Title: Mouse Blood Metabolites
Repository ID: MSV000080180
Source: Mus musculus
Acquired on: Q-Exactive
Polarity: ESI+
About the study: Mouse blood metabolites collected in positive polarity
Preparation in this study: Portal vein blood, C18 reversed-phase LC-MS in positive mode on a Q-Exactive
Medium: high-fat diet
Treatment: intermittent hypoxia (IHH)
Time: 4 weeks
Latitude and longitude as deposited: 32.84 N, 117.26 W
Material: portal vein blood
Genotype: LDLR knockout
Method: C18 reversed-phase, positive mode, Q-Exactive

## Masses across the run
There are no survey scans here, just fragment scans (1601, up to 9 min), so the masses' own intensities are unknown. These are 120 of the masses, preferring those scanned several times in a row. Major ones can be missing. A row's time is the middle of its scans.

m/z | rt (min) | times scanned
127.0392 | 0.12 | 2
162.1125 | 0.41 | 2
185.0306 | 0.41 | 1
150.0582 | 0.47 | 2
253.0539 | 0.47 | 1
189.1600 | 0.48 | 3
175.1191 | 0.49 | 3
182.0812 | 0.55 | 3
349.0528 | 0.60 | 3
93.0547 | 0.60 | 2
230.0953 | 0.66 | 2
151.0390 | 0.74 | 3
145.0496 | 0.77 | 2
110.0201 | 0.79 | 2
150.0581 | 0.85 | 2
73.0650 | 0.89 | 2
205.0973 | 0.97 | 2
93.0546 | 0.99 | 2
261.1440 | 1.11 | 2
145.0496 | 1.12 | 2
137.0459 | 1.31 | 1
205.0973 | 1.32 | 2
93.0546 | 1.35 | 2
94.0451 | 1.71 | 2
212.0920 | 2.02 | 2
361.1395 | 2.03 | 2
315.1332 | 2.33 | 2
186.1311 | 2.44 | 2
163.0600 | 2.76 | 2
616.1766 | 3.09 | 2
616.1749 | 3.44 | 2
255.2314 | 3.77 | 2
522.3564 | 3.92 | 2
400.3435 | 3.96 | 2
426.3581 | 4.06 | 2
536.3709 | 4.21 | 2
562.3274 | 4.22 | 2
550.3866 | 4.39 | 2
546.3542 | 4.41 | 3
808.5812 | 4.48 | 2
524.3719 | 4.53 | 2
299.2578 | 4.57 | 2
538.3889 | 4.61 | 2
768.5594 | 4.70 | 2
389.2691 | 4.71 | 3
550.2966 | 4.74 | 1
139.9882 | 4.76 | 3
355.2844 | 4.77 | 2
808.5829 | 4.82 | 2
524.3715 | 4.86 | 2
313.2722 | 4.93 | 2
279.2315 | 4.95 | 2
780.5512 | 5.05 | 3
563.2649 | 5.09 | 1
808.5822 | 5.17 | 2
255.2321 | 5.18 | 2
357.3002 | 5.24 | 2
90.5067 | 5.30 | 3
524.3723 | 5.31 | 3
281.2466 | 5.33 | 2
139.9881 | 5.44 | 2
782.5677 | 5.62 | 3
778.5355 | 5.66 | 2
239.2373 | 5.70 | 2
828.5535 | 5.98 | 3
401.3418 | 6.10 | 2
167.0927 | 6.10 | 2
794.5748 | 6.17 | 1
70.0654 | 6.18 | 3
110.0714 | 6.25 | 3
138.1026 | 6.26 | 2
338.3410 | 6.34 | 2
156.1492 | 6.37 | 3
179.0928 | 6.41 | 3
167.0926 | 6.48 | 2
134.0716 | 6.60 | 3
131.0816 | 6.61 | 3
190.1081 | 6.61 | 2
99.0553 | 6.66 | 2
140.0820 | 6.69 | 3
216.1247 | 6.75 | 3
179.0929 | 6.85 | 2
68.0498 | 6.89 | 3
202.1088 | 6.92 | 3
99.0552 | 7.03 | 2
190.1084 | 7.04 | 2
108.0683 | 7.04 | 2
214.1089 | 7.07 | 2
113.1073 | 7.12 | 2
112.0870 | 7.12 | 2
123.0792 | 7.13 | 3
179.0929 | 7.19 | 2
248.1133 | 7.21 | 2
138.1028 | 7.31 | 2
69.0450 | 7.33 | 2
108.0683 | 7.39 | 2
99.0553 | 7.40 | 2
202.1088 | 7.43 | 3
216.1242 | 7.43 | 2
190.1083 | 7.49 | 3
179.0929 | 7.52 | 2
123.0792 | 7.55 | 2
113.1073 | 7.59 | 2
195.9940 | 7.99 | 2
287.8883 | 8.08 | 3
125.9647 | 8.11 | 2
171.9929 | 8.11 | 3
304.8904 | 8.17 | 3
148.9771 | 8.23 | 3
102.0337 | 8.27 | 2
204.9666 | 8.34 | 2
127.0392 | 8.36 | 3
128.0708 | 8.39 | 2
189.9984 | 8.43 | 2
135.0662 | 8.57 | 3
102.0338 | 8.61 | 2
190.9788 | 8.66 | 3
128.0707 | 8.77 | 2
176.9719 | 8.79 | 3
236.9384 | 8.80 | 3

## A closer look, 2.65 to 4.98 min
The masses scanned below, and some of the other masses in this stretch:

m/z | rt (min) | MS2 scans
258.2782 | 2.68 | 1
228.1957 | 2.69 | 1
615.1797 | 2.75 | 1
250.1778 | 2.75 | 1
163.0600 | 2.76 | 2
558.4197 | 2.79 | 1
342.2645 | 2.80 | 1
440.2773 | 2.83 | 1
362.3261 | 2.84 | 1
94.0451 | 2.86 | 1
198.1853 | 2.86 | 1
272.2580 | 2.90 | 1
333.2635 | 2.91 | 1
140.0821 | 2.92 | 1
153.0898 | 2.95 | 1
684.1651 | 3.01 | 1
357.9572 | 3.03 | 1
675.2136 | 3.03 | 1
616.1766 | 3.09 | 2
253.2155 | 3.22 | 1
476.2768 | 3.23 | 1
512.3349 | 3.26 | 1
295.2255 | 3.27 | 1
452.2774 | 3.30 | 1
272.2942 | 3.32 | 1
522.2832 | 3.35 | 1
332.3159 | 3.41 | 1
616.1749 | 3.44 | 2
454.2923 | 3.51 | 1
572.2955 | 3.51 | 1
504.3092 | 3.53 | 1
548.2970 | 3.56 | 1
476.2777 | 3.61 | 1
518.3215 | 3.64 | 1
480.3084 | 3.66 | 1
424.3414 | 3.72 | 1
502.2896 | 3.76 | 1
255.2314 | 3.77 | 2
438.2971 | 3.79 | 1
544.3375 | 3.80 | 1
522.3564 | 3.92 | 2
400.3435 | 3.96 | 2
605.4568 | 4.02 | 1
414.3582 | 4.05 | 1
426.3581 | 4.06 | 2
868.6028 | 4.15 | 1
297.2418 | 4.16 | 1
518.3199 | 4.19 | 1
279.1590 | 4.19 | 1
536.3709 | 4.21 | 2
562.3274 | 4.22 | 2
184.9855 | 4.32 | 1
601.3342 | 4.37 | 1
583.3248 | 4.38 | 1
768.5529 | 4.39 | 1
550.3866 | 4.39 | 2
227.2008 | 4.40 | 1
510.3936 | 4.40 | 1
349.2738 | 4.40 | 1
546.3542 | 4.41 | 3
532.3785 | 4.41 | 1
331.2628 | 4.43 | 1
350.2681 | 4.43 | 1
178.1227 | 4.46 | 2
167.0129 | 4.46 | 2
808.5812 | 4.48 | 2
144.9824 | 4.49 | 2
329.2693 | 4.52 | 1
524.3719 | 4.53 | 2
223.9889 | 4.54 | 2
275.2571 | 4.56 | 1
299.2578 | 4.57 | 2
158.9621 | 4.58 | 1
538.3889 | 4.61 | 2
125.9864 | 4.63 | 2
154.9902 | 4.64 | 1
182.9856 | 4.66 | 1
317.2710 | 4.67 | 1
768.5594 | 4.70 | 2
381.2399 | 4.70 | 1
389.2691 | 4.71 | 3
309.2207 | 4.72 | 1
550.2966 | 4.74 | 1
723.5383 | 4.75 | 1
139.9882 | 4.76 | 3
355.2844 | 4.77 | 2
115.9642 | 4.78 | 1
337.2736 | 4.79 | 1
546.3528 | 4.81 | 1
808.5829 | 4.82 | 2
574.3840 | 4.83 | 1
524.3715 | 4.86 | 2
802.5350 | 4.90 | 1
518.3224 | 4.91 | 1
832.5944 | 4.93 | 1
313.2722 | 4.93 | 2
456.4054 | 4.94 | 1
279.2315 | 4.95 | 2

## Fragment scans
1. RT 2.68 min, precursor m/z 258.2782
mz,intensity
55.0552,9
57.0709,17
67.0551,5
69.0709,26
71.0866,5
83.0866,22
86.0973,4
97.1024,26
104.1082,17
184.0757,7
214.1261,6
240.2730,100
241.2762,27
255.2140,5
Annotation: C16H36NO+; most likely C16H35NO as [M+H]+. No structure assigned.

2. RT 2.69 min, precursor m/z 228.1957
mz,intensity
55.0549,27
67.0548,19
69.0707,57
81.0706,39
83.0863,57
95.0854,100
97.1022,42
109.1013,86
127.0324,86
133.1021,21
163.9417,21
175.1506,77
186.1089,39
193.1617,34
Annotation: Small ions: 109.1013 C8H13+, 97.1022 C7H13+, 95.0854 C7H11+, 83.0863 C6H11+, 81.0706 C6H9+, 69.0707 C5H9+, 67.0548 C5H7+, 55.0549 C4H7+.

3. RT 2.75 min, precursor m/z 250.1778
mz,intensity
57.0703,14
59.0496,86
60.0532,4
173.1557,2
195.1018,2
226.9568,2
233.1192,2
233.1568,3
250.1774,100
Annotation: Likely 1-(heptan-2-ylamino)cyclopentane-1-carboxylic acid, CCCCCC(C)NC1(C(=O)O)CCCC1 (C13H25NO2, [M+Na]+). This ion alone may not settle the call.
Fragment ions: m/z 57.0703 C4H9+ (piece *CCCC); m/z 59.0496 C3H7O+ (C10H18NNaO lost); m/z 250.1774 precursor

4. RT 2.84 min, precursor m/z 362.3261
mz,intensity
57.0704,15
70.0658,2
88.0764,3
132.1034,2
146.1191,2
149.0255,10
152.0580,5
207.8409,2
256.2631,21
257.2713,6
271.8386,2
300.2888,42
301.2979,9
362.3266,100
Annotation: Ion formula probably C20H44NO4+.
Chance of each structure for C20H43NO4 [M+H]+: 0.42 CCCCCCCCCCCCN(CCOCCO)CCOCCO; 0.58 none of these
Fragment ions: m/z 57.0704 C4H9+; m/z 70.0658 C4H8N+; m/z 88.0764 C4H10NO+; m/z 256.2631 C16H34NO+ (C4H10O3 lost); m/z 300.2888 C18H38NO2+ (C2H6O2 lost); m/z 362.3266 precursor

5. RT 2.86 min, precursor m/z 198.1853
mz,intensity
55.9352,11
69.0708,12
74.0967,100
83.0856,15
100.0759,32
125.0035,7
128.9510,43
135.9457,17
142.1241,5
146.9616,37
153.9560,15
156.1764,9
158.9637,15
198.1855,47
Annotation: C12H24NO+; most likely C12H23NO as [M+H]+. No structure assigned.
Fragment ions: m/z 69.0708 C5H9+ (C7H15NO lost); m/z 74.0967 C4H12N+ (C8H12O lost); m/z 83.0856 C6H11+ (C6H13NO lost); m/z 100.0759 C5H10NO+ (C7H14 lost); m/z 198.1855 precursor

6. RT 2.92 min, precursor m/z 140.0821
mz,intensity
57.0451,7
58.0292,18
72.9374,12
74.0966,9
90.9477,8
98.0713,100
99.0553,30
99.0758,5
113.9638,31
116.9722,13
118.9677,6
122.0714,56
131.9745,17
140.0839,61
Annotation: Precursor loses H2O to 122.0714, C2H2O to 98.0713. Small ions: 99.0553 C4H7N2O+, 74.0966 C4H12N+, 58.0292 C2H4NO+, 57.0451 C2H5N2+.

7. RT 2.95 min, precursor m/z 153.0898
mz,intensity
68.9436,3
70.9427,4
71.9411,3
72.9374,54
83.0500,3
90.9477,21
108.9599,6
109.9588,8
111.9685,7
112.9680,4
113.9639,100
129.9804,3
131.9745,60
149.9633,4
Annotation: Ion formula probably C9H13O2+. This scan alone may not settle the call. Much of the strong signal is not assigned to this ion.

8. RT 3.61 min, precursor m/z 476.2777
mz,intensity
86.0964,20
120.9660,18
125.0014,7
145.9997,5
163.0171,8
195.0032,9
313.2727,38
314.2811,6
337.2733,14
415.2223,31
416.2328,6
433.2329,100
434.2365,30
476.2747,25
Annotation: Level 3: C21H44NO7P | [M+Na]+ | LPE 16:0 or isomer. Class: lysophosphatidylethanolamine.
Fragment ions: m/z 145.9997 C4H5NO3P+; m/z 195.0032 C3H9NaO6P+; m/z 313.2727 C19H37O3+ (C2H7NNaO4P lost); m/z 415.2223 C19H37NaO6P+ (C2H7NO lost); m/z 433.2329 C19H39NaO7P+ (C2H5N lost); m/z 476.2747 precursor

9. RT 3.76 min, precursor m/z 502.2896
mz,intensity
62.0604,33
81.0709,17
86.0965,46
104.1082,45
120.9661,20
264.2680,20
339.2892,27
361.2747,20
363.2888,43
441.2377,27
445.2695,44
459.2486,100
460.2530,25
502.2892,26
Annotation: C23H46NNaO7P+; most likely C23H46NO7P as [M+Na]+. No structure assigned. Likely class: Glycerophospholipids.
Fragment ions: m/z 62.0604 C2H8NO+; m/z 81.0709 C6H9+; m/z 86.0965 C5H12N+; m/z 104.1082 C5H14NO+; m/z 363.2888 C21H40NaO3+ (C2H6NO4P lost); m/z 441.2377 C21H39NaO6P+ (C2H7NO lost); m/z 459.2486 C21H41NaO7P+ (C2H5N lost); m/z 502.2892 precursor

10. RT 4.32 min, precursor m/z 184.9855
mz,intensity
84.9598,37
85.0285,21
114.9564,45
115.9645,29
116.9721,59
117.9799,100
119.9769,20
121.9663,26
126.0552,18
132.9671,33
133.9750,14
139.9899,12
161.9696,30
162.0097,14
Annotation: Reads as inorganic or metal-containing ion.

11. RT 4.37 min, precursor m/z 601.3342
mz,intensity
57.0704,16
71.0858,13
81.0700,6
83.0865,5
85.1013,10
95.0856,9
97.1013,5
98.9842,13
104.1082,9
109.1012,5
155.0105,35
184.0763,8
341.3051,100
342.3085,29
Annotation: Probably LPI 18:0, C27H53O12P, as [M+H]+.
Fragment ions: m/z 57.0704 C4H9+; m/z 71.0858 C5H11+; m/z 81.0700 C6H9+; m/z 83.0865 C6H11+; m/z 85.1013 C6H13+; m/z 95.0856 C7H11+; m/z 97.1013 C7H13+; m/z 98.9842 H4O4P+; m/z 109.1012 C8H13+; m/z 155.0105 C3H8O5P+; m/z 341.3051 C21H41O3+

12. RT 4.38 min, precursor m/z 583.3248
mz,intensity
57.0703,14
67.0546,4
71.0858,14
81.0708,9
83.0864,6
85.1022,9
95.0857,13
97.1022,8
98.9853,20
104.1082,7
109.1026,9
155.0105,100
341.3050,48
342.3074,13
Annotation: Elutes with scan 11, and the two masses fit one molecule, C27H53O12P, as [M+H]+ there and [M+H-H2O]+ here. Probably LPI 18:0, C27H53O12P, as [M+H-H2O]+.
Fragment ions: m/z 57.0703 C4H9+; m/z 71.0858 C5H11+; m/z 81.0708 C6H9+; m/z 83.0864 C6H11+; m/z 85.1022 C6H13+; m/z 95.0857 C7H11+; m/z 97.1022 C7H13+; m/z 98.9853 H4O4P+; m/z 155.0105 C3H8O5P+; m/z 341.3050 C21H41O3+

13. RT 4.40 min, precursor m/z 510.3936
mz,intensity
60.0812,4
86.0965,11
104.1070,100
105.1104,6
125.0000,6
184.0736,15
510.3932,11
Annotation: C26H56NO6P, seen as [M+H]+: LPC O-18:0. Belongs to ether lysophosphatidylcholine.
Fragment ions: m/z 60.0812 C3H10N+; m/z 86.0965 C5H12N+; m/z 104.1070 C5H14NO+; m/z 125.0000 C2H6O4P+; m/z 184.0736 C5H15NO4P+; m/z 510.3932 precursor

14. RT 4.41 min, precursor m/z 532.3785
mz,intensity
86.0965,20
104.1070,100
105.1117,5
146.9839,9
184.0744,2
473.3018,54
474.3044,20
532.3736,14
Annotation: Appears at about the same time as scan 13, and together they fit one molecule, C26H56NO6P, as [M+H]+ there and [M+Na]+ here. Probably LPC O-18:0, C26H56NO6P, as [M+Na]+.
Fragment ions: m/z 86.0965 C5H12N+; m/z 104.1070 C5H14NO+; m/z 146.9839 C4H4O4P+; m/z 473.3018 C23H47NaO6P+ (C3H9N lost); m/z 532.3736 precursor

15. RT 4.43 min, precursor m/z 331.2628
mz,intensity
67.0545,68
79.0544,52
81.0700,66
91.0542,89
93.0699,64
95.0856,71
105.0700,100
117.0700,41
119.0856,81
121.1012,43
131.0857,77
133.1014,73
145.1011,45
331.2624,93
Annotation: C22H35O2+; most likely C22H34O2 as [M+H]+. No structure assigned. Likely class: Fatty Acyls.
Fragment ions: m/z 67.0545 C5H7+; m/z 79.0544 C6H7+; m/z 81.0700 C6H9+; m/z 91.0542 C7H7+; m/z 93.0699 C7H9+; m/z 95.0856 C7H11+; m/z 105.0700 C8H9+; m/z 117.0700 C9H9+; m/z 119.0856 C9H11+; m/z 121.1012 C9H13+; m/z 131.0857 C10H11+; m/z 133.1014 C10H13+ (C12H22O2 lost); m/z 145.1011 C11H13+ (C11H22O2 lost); m/z 331.2624 precursor

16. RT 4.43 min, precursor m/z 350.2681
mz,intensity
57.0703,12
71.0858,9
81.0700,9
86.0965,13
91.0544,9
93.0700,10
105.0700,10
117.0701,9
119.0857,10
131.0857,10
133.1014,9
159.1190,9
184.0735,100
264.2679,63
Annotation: Precursor loses C3H2O3 to 264.2679. Small ions: 133.1014 C10H13+, 131.0857 C10H11+, 119.0857 C9H11+, 117.0701 C9H9+, 105.0700 C8H9+, 93.0700 C7H9+, 91.0544 C7H7+, 86.0965 C5H12N+, 81.0700 C6H9+, 71.0858 C5H11+, 57.0703 C4H9+.

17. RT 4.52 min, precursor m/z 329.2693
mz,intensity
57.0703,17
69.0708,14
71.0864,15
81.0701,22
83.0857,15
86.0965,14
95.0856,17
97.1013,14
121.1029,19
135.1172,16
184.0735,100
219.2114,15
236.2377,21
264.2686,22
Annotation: Small ions: 97.1013 C7H13+, 95.0856 C7H11+, 86.0965 C5H12N+, 83.0857 C6H11+, 81.0701 C6H9+, 71.0864 C5H11+, 69.0708 C5H9+, 57.0703 C4H9+.

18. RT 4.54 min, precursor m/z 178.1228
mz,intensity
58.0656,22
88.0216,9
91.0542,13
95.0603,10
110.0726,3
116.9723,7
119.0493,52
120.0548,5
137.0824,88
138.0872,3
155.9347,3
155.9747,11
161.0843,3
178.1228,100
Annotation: C11H16NO+; most likely C11H16NO as [M]+. No structure assigned. This scan alone may not settle the call.
Chance of each structure for C11H16NO [M]+: 0.27 (2-formylphenyl)methyl-trimethylazanium, C[N+](C)(C)Cc1ccccc1C=O; 0.15 trimethyl(phenacyl)azanium, C[N+](C)(C)CC(=O)c1ccccc1; 0.13 (3-formylphenyl)methyl-trimethylazanium, C[N+](C)(C)Cc1cccc(C=O)c1; 0.04 (4-formylphenyl)methyl-trimethylazanium, C[N+](C)(C)Cc1ccc(C=O)cc1; 0.41 none of these
Fragment ions: m/z 58.0656 C3H8N+ (C8H8O lost); m/z 91.0542 C7H7+ (C4H9NO lost); m/z 119.0493 C8H7O+ (C3H9N lost); m/z 137.0824 C8H11NO+•; m/z 178.1228 precursor

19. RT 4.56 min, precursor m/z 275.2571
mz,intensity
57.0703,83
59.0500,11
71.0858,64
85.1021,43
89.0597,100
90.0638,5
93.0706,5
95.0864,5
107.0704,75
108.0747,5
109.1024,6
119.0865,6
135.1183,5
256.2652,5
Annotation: [M+H]+ of C16H34O3; probably 2-(2-dodecoxyethoxy)ethanol, CCCCCCCCCCCCOCCOCCO or a near isomer. Likely class: Organooxygen compounds.
Fragment ions: m/z 57.0703 C4H9+; m/z 59.0500 C3H7O+; m/z 71.0858 C5H11+; m/z 85.1021 C6H13+ (C10H22O3 lost); m/z 93.0706 C7H9+; m/z 95.0864 C7H11+; m/z 107.0704 C4H11O3+ (C12H24 lost); m/z 109.1024 C8H13+

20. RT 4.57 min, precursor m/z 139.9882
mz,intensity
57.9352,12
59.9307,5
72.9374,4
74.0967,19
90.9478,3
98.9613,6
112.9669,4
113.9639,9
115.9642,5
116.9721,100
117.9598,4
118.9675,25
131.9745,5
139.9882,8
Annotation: Reads as inorganic or metal-containing ion.

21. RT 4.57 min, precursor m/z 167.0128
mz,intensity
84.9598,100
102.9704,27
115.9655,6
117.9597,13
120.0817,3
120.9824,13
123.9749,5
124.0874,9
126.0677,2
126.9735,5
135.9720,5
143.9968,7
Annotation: Reads as inorganic or metal-containing ion.

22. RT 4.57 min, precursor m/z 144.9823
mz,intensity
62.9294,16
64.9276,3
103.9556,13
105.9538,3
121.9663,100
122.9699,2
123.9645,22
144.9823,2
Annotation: Reads as inorganic or metal-containing ion.

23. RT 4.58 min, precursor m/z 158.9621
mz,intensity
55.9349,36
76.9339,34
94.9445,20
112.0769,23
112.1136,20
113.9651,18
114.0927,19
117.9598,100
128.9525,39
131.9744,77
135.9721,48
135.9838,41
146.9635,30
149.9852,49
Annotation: Reads as salt cluster ion.

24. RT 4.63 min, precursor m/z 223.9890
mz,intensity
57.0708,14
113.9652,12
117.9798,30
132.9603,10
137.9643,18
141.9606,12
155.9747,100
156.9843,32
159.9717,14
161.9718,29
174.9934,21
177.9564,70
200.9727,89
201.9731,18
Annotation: Reads as inorganic or metal-containing ion.

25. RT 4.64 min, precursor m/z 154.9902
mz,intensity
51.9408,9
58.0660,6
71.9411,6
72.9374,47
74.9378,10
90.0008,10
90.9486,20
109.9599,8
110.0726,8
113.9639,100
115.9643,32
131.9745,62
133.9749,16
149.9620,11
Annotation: Reads as inorganic or metal-containing ion.

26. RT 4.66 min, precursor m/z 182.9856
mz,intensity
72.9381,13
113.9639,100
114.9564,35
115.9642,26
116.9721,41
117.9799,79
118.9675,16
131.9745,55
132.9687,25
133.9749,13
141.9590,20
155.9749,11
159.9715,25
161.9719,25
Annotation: Reads as inorganic or metal-containing ion.

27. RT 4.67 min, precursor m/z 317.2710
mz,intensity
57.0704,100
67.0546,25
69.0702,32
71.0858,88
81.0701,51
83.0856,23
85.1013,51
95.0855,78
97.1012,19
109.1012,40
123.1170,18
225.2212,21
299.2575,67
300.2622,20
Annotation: Tentatively the lipid MG 15:0 (C18H36O4, [M+H]+).
Fragment ions: m/z 57.0704 C4H9+; m/z 67.0546 C5H7+; m/z 69.0702 C5H9+; m/z 71.0858 C5H11+; m/z 81.0701 C6H9+; m/z 83.0856 C6H11+; m/z 85.1013 C6H13+; m/z 95.0855 C7H11+; m/z 97.1012 C7H13+; m/z 109.1012 C8H13+; m/z 123.1170 C9H15+; m/z 225.2212 C15H29O+ (C3H8O3 lost); m/z 299.2575 C18H35O3+ (H2O lost)

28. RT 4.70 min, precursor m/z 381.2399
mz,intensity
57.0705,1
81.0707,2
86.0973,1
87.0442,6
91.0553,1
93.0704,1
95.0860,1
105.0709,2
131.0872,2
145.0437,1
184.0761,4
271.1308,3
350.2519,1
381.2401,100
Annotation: Small ions: 105.0709 C8H9+, 95.0860 C7H11+, 93.0704 C7H9+, 91.0553 C7H7+, 87.0442 C4H7O2+, 86.0973 C5H12N+, 81.0707 C6H9+, 57.0705 C4H9+. Formula candidates: C20H33N2O5+, score 0.09.

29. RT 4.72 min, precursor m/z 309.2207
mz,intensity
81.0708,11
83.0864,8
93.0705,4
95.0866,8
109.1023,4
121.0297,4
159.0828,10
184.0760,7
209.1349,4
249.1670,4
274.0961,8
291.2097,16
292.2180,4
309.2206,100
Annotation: Precursor loses H2O to 291.2097. Small ions: 109.1023 C8H13+, 95.0866 C7H11+, 93.0705 C7H9+, 83.0864 C6H11+, 81.0708 C6H9+.

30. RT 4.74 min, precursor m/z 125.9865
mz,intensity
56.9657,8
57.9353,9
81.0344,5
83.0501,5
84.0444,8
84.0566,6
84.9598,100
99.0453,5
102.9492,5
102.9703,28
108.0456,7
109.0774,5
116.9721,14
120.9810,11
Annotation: Reads as inorganic or metal-containing ion.

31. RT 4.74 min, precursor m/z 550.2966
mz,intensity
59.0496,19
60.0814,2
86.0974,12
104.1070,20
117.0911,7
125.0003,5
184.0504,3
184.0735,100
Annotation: Small ions: 104.1070 C5H14NO+, 86.0974 C5H12N+, 59.0496 C3H7O+. Possible markers: 104.1070 (choline). Formula candidates: C27H45NNaO9+, score 0.18.

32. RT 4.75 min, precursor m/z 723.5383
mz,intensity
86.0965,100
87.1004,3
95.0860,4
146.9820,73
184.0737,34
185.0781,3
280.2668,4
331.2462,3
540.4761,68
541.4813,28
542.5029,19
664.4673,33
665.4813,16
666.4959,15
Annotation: Probably SM 34:2;O2, C39H77N2O6P, as [M+Na]+.
Fragment ions: m/z 86.0965 C5H12N+; m/z 146.9820 C2H5NaO4P+; m/z 664.4673 C36H68NNaO6P+ (C3H9N lost)

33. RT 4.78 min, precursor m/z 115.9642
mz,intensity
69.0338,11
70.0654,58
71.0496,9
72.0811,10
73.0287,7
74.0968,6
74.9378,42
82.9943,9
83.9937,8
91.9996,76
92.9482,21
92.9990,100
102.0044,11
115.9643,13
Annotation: No annotation.

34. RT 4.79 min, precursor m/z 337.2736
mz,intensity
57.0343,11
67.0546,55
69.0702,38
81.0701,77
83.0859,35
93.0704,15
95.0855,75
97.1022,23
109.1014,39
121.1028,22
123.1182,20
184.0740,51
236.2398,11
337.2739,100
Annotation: Small ions: 109.1014 C8H13+, 97.1022 C7H13+, 95.0855 C7H11+, 93.0704 C7H9+, 83.0859 C6H11+, 81.0701 C6H9+, 69.0702 C5H9+, 67.0546 C5H7+, 57.0343 C3H5O+.

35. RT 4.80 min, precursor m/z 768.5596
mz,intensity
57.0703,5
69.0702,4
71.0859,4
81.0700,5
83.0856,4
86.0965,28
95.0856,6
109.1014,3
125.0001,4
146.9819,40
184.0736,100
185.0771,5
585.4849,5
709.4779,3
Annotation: Ion formula probably C43H79NO8P+.
Fragment ions: m/z 57.0703 C4H9+; m/z 69.0702 C5H9+; m/z 81.0700 C6H9+; m/z 86.0965 C5H12N+; m/z 95.0856 C7H11+; m/z 184.0736 C5H15NO4P+; m/z 585.4849 C38H65O4+ (C5H14NO4P lost)

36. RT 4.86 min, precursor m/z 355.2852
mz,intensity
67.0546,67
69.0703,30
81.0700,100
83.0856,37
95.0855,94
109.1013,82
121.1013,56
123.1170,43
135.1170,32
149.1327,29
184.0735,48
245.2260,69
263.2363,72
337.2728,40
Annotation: C21H38O4, [M+H]+: MG 18:2 or an isomer (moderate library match). Compound class: monoacylglycerol.
Fragment ions: m/z 81.0700 C6H9+; m/z 83.0856 C6H11+; m/z 95.0855 C7H11+; m/z 109.1013 C8H13+; m/z 121.1013 C9H13+; m/z 123.1170 C9H15+; m/z 135.1170 C10H15+; m/z 149.1327 C11H17+; m/z 245.2260 C18H29+; m/z 263.2363 C18H31O+ (C3H8O3 lost); m/z 337.2728 C21H37O3+ (H2O lost)

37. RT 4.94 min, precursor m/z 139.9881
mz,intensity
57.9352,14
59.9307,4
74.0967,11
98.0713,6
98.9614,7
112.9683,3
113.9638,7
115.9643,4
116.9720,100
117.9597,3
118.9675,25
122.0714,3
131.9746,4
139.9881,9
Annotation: Reads as inorganic or metal-containing ion.

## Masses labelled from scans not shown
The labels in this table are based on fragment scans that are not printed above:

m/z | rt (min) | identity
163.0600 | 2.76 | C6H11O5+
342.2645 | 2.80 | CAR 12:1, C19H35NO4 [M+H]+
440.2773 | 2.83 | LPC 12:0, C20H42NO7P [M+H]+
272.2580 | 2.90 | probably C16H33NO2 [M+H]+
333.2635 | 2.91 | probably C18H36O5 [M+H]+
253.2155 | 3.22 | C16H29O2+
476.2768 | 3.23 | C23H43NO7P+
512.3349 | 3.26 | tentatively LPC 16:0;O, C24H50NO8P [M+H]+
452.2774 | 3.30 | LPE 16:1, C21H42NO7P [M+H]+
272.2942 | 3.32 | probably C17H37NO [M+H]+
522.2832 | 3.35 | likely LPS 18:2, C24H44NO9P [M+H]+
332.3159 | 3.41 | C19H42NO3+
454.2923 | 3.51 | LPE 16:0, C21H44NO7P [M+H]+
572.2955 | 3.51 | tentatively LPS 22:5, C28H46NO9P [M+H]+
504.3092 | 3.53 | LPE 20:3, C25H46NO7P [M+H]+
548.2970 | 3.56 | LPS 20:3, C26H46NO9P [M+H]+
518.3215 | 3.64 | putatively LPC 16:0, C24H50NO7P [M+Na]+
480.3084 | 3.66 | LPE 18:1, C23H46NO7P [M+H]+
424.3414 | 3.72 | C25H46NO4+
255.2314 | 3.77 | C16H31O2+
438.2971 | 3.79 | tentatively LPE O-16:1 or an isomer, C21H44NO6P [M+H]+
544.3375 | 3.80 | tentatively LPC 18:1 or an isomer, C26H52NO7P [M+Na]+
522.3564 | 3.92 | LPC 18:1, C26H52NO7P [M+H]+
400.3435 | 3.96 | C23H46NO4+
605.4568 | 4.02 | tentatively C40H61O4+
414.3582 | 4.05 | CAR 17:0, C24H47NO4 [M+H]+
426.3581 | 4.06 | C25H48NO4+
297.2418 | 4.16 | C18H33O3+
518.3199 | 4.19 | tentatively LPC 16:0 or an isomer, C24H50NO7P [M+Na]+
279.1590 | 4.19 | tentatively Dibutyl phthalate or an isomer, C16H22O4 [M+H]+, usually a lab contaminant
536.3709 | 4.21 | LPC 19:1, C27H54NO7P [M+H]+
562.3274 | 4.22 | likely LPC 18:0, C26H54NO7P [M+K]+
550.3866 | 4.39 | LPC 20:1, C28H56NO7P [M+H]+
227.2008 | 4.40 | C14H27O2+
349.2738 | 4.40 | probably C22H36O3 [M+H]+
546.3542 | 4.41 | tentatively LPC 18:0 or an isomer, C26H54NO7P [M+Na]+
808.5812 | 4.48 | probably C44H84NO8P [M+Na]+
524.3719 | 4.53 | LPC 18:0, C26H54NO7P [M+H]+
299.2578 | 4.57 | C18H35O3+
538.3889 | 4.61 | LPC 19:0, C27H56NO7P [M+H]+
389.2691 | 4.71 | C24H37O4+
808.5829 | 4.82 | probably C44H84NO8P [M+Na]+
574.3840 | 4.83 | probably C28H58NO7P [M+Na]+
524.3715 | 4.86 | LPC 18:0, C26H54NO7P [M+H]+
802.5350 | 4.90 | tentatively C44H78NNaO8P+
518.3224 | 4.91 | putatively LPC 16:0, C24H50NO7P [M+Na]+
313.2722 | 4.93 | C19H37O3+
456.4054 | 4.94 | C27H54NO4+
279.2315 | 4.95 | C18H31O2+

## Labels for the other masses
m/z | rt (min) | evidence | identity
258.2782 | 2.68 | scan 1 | probably C16H35NO [M+H]+
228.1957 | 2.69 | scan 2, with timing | probably [M+H]+ of the molecule that gives 250.1778 (C13H25NO2)
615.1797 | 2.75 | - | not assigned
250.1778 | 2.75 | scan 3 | likely 1-(heptan-2-ylamino)cyclopentane-1-carboxylic acid, C13H25NO2 [M+Na]+
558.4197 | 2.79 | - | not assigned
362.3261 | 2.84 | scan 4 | tentatively C20H44NO4+
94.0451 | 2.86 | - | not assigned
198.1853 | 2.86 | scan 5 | probably C12H23NO [M+H]+
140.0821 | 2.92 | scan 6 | not assigned
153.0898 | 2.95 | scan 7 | tentatively C9H13O2+ (the spectrum may be mixed)
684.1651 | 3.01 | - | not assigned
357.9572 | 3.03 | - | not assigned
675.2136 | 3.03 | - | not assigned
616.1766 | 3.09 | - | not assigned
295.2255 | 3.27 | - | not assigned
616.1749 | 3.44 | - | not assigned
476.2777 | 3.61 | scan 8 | tentatively LPE 16:0 or an isomer, C21H44NO7P [M+Na]+
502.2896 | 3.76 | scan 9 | probably C23H46NO7P [M+Na]+
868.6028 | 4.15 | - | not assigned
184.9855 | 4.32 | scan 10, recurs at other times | probably an inorganic or metal-containing ion (perhaps background, or a peak's tail)
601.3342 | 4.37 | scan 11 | likely LPI 18:0, C27H53O12P [M+H]+
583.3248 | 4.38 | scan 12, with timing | probably [M+H-H2O]+ of the molecule that gives 601.3342 (likely LPI 18:0)
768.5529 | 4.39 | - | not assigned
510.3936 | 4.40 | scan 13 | putatively LPC O-18:0, C26H56NO6P [M+H]+
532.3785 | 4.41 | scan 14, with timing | probably [M+Na]+ of the molecule that gives 510.3936 (putatively LPC O-18:0)
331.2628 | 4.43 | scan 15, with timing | probably [M+H-H2O]+ of the molecule that gives 349.2738 (C22H36O3)
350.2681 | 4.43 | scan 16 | not assigned
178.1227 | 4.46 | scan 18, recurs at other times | probably C11H16NO [M]+ (perhaps background, or a peak's tail)
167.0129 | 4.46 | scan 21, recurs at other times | probably an inorganic or metal-containing ion (perhaps background, or a peak's tail)
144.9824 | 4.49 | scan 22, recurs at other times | probably an inorganic or metal-containing ion (perhaps background, or a peak's tail)
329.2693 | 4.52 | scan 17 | not assigned
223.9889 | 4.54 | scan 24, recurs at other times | probably an inorganic or metal-containing ion (perhaps background, or a peak's tail)
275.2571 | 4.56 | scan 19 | likely 2-(2-dodecoxyethoxy)ethanol or an isomer, C16H34O3 [M+H]+, usually a lab contaminant
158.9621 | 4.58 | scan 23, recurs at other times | probably a salt cluster ion (perhaps background, or a peak's tail)
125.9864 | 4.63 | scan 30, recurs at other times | probably an inorganic or metal-containing ion (perhaps background, or a peak's tail)
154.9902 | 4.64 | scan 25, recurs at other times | probably an inorganic or metal-containing ion (perhaps background, or a peak's tail)
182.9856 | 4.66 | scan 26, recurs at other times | probably an inorganic or metal-containing ion (perhaps background, or a peak's tail)
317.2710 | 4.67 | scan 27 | tentatively MG 15:0, C18H36O4 [M+H]+
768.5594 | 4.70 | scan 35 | tentatively C43H79NO8P+
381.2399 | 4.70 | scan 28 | not assigned
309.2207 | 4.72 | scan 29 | not assigned
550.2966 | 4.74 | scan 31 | not assigned
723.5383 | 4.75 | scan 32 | likely SM 34:2;O2, C39H77N2O6P [M+Na]+
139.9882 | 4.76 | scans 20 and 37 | probably an inorganic or metal-containing ion
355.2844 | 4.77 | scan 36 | tentatively MG 18:2 or an isomer, C21H38O4 [M+H]+
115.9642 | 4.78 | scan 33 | not assigned
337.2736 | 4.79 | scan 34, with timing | probably [M+H-H2O]+ of the molecule that gives 355.2844 (tentatively MG 18:2 or an isomer)
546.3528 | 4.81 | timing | probably [M+Na]+ of the molecule that gives 524.3715 (LPC 18:0)
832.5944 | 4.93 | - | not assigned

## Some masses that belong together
- At 2.75 min, 2 masses probably come from one molecule, likely 1-(heptan-2-ylamino)cyclopentane-1-carboxylic acid (C13H25NO2): 250.1778 [M+Na]+ and 228.1957 [M+H]+.
- At 4.37 min, 2 masses probably come from one molecule, likely LPI 18:0 (C27H53O12P): 601.3342 [M+H]+ and 583.3248 [M+H-H2O]+.
- At 4.40 min, 2 masses probably come from one molecule, putatively LPC O-18:0 (C26H56NO6P): 510.3936 [M+H]+ and 532.3785 [M+Na]+.
- At 4.40 min, 2 masses probably come from one molecule, C22H36O3: 349.2738 [M+H]+ and 331.2628 [M+H-H2O]+.
- At 4.77 min, 2 masses probably come from one molecule, tentatively MG 18:2 or an isomer (C21H38O4): 355.2844 [M+H]+ and 337.2736 [M+H-H2O]+.
- At 4.86 min, 2 masses probably come from one molecule, LPC 18:0 (C26H54NO7P): 524.3715 [M+H]+ and 546.3528 [M+Na]+.